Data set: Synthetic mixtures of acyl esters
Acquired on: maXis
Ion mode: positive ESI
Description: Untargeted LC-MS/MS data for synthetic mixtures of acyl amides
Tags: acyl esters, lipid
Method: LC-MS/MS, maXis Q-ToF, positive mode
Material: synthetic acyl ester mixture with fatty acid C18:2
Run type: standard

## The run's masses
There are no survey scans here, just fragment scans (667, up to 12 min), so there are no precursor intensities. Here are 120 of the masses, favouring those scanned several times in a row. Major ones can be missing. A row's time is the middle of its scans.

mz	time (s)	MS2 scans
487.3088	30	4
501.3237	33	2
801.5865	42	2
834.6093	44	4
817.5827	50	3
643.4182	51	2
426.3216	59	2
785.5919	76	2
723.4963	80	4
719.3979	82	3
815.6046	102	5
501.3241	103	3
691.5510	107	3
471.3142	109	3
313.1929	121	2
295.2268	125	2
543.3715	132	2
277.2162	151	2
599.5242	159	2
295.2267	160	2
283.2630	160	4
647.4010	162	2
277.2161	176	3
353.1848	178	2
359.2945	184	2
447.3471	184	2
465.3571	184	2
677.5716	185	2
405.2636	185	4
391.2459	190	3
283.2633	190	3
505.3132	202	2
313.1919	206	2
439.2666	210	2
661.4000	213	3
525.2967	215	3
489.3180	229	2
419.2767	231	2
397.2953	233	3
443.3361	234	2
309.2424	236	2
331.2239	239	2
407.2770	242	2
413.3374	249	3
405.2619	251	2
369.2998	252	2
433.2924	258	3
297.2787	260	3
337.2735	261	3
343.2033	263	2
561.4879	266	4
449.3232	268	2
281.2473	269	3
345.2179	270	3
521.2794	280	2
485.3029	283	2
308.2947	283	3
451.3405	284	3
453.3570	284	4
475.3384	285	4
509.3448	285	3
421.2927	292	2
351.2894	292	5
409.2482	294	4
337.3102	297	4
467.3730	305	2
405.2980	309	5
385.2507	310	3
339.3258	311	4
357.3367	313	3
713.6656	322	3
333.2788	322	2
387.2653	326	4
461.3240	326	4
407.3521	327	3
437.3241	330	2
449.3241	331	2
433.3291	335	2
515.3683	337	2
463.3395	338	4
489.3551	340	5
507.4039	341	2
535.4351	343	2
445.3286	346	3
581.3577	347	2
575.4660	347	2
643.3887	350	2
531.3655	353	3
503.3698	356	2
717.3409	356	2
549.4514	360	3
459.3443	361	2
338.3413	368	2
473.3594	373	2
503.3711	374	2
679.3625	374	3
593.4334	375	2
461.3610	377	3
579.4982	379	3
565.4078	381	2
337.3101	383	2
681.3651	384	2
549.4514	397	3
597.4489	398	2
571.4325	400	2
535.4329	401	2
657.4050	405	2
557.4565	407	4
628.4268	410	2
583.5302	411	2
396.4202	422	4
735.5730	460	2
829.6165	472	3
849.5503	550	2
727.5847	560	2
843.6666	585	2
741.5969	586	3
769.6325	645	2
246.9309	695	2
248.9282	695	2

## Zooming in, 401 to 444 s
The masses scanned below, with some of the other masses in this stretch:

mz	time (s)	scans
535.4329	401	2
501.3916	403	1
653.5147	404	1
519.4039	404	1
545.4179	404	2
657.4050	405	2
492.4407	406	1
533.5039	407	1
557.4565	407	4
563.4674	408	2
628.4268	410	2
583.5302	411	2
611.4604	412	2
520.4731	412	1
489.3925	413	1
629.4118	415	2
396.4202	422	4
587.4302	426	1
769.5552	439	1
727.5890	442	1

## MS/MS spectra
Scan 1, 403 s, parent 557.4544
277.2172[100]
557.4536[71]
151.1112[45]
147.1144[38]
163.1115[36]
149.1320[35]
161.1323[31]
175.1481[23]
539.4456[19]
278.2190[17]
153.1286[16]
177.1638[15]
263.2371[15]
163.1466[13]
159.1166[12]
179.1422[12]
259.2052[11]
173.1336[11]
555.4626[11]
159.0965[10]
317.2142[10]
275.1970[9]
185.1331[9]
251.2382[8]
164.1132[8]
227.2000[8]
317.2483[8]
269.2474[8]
Composition C36H61O4+; not identified further. Estimated probability 0.99.
Fragment ions:
177.1638 = C13H21+
179.1422 = C12H19O+
227.2000 = C14H27O2+
259.2052 = C18H27O+
263.2371 = C18H31O+
269.2474 = C17H33O2+
317.2483 = C21H33O2+
539.4456 = C36H59O3+ loss of H2O
557.4536 = precursor

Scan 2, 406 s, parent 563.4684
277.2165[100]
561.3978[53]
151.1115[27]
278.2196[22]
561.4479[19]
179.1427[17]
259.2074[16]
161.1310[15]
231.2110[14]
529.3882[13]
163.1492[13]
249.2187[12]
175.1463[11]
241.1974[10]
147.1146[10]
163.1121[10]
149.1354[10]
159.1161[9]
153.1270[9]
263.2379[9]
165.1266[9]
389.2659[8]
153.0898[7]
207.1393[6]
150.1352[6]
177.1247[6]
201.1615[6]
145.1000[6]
Ion C35H63O5+, likely [M+H]+ of C35H62O5; structure open.

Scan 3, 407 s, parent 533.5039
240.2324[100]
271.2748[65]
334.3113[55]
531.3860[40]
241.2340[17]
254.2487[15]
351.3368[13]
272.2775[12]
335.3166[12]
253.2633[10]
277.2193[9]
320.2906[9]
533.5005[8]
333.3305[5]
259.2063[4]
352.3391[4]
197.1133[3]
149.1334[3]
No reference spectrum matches. Formula candidates: C34H65N2O2+ 0.69. If C34H65N2O2+: peaks explained: 351.3368 C22H43N2O+, 334.3113 C22H40NO+, 271.2748 C16H35N2O+, 259.2063 C18H27O+, 253.2633 C16H33N2+, 240.2324 C15H30NO+.

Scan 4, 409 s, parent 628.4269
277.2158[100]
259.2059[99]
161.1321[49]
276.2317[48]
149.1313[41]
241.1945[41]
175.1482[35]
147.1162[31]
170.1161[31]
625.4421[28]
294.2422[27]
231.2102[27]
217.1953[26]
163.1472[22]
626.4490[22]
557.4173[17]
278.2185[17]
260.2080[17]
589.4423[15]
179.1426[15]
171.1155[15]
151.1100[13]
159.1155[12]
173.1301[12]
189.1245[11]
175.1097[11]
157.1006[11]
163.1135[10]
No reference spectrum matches. No confident formula. Fragments with one fitting formula: 157.1006 C12H13+.

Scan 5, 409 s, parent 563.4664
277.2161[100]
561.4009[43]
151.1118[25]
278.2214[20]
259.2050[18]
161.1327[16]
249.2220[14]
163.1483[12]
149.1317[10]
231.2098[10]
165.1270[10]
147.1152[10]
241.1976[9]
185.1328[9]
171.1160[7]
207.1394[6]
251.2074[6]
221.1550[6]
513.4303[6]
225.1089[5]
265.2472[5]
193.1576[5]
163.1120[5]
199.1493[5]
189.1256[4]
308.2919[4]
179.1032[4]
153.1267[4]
Ion C35H63O5+, likely [M+H]+ of C35H62O5; structure open. Estimated probability 0.90. Likely class: Fatty Acyls.
Fragment ions:
171.1160 = C13H15+
185.1328 = C14H17+
193.1576 = C13H21O+
231.2098 = C17H27+
259.2050 = C18H27O+
513.4303 = C34H57O3+

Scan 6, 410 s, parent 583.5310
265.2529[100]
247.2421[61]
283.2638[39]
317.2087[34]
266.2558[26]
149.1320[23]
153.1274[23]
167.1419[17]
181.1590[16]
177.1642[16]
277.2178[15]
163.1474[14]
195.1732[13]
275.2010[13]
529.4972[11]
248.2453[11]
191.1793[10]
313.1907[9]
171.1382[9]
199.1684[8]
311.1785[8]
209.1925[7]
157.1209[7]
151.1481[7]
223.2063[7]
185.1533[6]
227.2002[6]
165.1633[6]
[M+H]+ of C36H70O5; a weak lead is 12-(12-hydroxyoctadecanoyloxy)octadecanoic acid, CCCCCCC(O)CCCCCCCCCCC(=O)OC(CCCCCC)CCCCCCCCCCC(=O)O or something close to it. Estimated probability 0.52. Likely class: Fatty Acyls.
Fragment ions:
151.1481 = C11H19+
165.1633 = C12H21+
167.1419 = C11H19O+
171.1382 = C10H19O2+
177.1642 = C13H21+
181.1590 = C12H21O+
185.1533 = C11H21O2+
191.1793 = C14H23+
195.1732 = C13H23O+
199.1684 = C12H23O2+
223.2063 = C15H27O+
227.2002 = C14H27O2+
247.2421 = C18H31+
265.2529 = C18H33O+
275.2010 = C18H27O2+
283.2638 = C18H35O2+
529.4972 = C36H65O2+ loss of 3 H2O
Ranked candidates for C36H70O5 [M+H]+:
12-(12-hydroxyoctadecanoyloxy)octadecanoic acid, CCCCCCC(O)CCCCCCCCCCC(=O)OC(CCCCCC)CCCCCCCCCCC(=O)O (0.23)
12-(7-hydroxyoctadecanoyloxy)octadecanoic acid, CCCCCCCCCCCC(O)CCCCCC(=O)OC(CCCCCC)CCCCCCCCCCC(=O)O (0.08)
2-(12-hydroxyoctadecanoyloxy)octadecanoic acid, CCCCCCCCCCCCCCCCC(OC(=O)CCCCCCCCCCC(O)CCCCCC)C(=O)O (0.08)
2-(18-hydroxyoctadecanoyloxy)octadecanoic acid, CCCCCCCCCCCCCCCCC(OC(=O)CCCCCCCCCCCCCCCCCO)C(=O)O (0.04)
none of these (0.57)

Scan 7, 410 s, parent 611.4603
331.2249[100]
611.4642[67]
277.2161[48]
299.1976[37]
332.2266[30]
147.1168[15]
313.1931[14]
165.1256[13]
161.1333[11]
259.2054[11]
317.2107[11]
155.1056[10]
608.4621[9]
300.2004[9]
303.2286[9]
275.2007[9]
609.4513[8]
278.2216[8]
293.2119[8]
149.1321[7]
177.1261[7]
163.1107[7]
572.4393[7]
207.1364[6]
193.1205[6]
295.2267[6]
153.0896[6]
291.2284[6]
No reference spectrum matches. No confident formula.

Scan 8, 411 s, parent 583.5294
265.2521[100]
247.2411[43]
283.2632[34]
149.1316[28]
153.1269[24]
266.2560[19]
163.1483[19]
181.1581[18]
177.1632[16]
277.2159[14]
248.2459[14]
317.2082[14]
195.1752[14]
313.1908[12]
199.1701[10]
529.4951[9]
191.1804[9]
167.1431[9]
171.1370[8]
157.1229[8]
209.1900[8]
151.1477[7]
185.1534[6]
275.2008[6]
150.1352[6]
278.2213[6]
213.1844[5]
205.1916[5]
[M+H]+ of C36H70O5; a weak lead is 12-(12-hydroxyoctadecanoyloxy)octadecanoic acid, CCCCCCC(O)CCCCCCCCCCC(=O)OC(CCCCCC)CCCCCCCCCCC(=O)O or something close to it. Estimated probability 0.52.
Fragment ions:
151.1477 = C11H19+
157.1229 = C9H17O2+
167.1431 = C11H19O+
171.1370 = C10H19O2+
177.1632 = C13H21+
181.1581 = C12H21O+
185.1534 = C11H21O2+
209.1900 = C14H25O+
213.1844 = C13H25O2+
247.2411 = C18H31+
265.2521 = C18H33O+
275.2008 = C18H27O2+
283.2632 = C18H35O2+
529.4951 = C36H65O2+ loss of 3 H2O
Ranked candidates for C36H70O5 [M+H]+:
12-(12-hydroxyoctadecanoyloxy)octadecanoic acid, CCCCCCC(O)CCCCCCCCCCC(=O)OC(CCCCCC)CCCCCCCCCCC(=O)O (0.23)
12-(7-hydroxyoctadecanoyloxy)octadecanoic acid, CCCCCCCCCCCC(O)CCCCCC(=O)OC(CCCCCC)CCCCCCCCCCC(=O)O (0.08)
2-(12-hydroxyoctadecanoyloxy)octadecanoic acid, CCCCCCCCCCCCCCCCC(OC(=O)CCCCCCCCCCC(O)CCCCCC)C(=O)O (0.08)
2-(18-hydroxyoctadecanoyloxy)octadecanoic acid, CCCCCCCCCCCCCCCCC(OC(=O)CCCCCCCCCCCCCCCCCO)C(=O)O (0.04)
none of these (0.57)

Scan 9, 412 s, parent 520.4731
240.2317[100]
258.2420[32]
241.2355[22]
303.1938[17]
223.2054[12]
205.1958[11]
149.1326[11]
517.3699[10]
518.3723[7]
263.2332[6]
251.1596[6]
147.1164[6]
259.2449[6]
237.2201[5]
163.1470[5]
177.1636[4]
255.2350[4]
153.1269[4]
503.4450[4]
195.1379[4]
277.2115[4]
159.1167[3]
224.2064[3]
Ion C33H62NO3+, likely [M+H]+ of C33H61NO3; structure open. Estimated probability 0.77.
Fragment ions:
177.1636 = C13H21+
223.2054 = C15H27O+
237.2201 = C16H29O+
240.2317 = C15H30NO+
258.2420 = C15H32NO2+
503.4450 = C33H59O3+ loss of NH3
Ranked candidates for C33H61NO3 [M+H]+:
3-(dodecanoylamino)propyl (9Z,12Z)-octadeca-9,12-dienoate, CCCCCC=CCC=CCCCCCCCC(=O)OCCCNC(=O)CCCCCCCCCCC (0.38)
none of these (0.62)

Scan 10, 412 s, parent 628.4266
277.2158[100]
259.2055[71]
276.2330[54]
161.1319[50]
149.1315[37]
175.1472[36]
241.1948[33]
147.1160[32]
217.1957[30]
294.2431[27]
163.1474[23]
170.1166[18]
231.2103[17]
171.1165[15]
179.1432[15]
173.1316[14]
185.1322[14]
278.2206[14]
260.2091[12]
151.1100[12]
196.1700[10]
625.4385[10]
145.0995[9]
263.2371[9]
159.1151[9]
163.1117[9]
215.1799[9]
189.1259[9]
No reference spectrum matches. No confident formula. Fragments with one fitting formula: 173.1316 C13H17+, 171.1165 C13H15+.

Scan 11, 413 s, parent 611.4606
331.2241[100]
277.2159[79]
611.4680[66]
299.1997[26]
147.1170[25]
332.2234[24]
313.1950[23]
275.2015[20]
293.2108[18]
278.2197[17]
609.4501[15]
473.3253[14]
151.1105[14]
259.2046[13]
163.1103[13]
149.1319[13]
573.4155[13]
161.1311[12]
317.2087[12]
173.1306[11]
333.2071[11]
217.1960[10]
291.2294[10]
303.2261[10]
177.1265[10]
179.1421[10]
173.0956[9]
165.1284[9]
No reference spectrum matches. No confident formula.

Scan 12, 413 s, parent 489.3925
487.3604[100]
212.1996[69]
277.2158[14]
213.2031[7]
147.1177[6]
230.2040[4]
Composition C29H54NaO4+; not identified further. This ion alone may not settle the call. Much of the strong signal is not assigned to this ion.

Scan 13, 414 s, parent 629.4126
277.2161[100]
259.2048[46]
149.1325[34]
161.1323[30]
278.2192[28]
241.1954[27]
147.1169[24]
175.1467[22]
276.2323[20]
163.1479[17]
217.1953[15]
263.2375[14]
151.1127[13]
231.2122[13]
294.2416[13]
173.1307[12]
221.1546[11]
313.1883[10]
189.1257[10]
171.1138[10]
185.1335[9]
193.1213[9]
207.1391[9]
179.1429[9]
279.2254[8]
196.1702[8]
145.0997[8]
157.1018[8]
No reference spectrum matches. No confident formula.

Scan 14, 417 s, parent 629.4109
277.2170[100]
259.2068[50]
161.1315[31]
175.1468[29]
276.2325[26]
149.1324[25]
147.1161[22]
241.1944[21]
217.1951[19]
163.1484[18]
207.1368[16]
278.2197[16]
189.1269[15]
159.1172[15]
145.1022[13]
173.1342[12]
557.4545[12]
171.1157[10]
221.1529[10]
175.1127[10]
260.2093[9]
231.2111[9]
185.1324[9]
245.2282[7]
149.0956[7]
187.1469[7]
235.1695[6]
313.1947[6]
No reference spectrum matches. No confident formula. Fragments with one fitting formula: 171.1157 C13H15+.

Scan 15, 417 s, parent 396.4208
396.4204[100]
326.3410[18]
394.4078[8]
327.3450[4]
Ion C26H54NO+, likely [M+H]+ of C26H53NO; structure open. Estimated probability 0.92. Likely class: Fatty Acyls. This scan alone may not settle the call.
Fragment ions:
326.3410 = C21H44NO+ loss of C5H10
396.4204 = precursor

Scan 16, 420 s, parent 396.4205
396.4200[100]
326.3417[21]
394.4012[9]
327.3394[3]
Ion C26H54NO+, likely [M+H]+ of C26H53NO; structure open. This scan alone may not settle the call. Estimated probability 0.92.
Fragment ions:
326.3417 = C21H44NO+ loss of C5H10
396.4200 = precursor

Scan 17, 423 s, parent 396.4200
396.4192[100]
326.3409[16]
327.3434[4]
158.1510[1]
Ion C26H54NO+, likely [M+H]+ of C26H53NO; structure open. Estimated probability 0.99.
Fragment ions:
326.3409 = C21H44NO+ loss of C5H10
396.4192 = precursor

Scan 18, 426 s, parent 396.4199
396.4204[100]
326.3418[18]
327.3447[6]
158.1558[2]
Ion C26H54NO+, likely [M+H]+ of C26H53NO; structure open. Estimated probability 0.99. Likely class: Fatty Acyls.
Fragment ions:
326.3418 = C21H44NO+ loss of C5H10
396.4204 = precursor

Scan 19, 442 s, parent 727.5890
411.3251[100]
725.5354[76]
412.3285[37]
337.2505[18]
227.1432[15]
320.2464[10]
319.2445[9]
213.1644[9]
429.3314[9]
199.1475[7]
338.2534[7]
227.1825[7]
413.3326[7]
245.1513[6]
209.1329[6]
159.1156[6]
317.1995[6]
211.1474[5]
Composition C46H79O6+; not identified further. Estimated probability 0.94.
Fragment ions:
199.1475 = C15H19+
209.1329 = C16H17+
211.1474 = C16H19+
213.1644 = C16H21+
227.1432 = C16H19O+
337.2505 = C24H33O+
411.3251 = C28H43O2+

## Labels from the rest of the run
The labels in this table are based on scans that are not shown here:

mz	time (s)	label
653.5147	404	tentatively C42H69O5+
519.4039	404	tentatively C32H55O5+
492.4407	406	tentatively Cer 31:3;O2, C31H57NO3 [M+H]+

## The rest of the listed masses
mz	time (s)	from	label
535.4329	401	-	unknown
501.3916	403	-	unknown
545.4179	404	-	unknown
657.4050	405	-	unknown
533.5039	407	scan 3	unknown
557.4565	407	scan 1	C36H61O4+
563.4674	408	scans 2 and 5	probably C35H62O5 [M+H]+
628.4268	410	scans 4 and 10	unknown
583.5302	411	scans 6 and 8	tentatively 12-(12-hydroxyoctadecanoyloxy)octadecanoic acid or an isomer, C36H70O5 [M+H]+, usually a lab contaminant
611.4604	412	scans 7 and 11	unknown
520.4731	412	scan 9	probably C33H61NO3 [M+H]+
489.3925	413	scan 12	probably C29H54NaO4+ (the spectrum may be mixed)
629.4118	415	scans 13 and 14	unknown
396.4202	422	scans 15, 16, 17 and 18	probably C26H53NO [M+H]+
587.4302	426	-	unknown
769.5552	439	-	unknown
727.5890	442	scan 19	C46H79O6+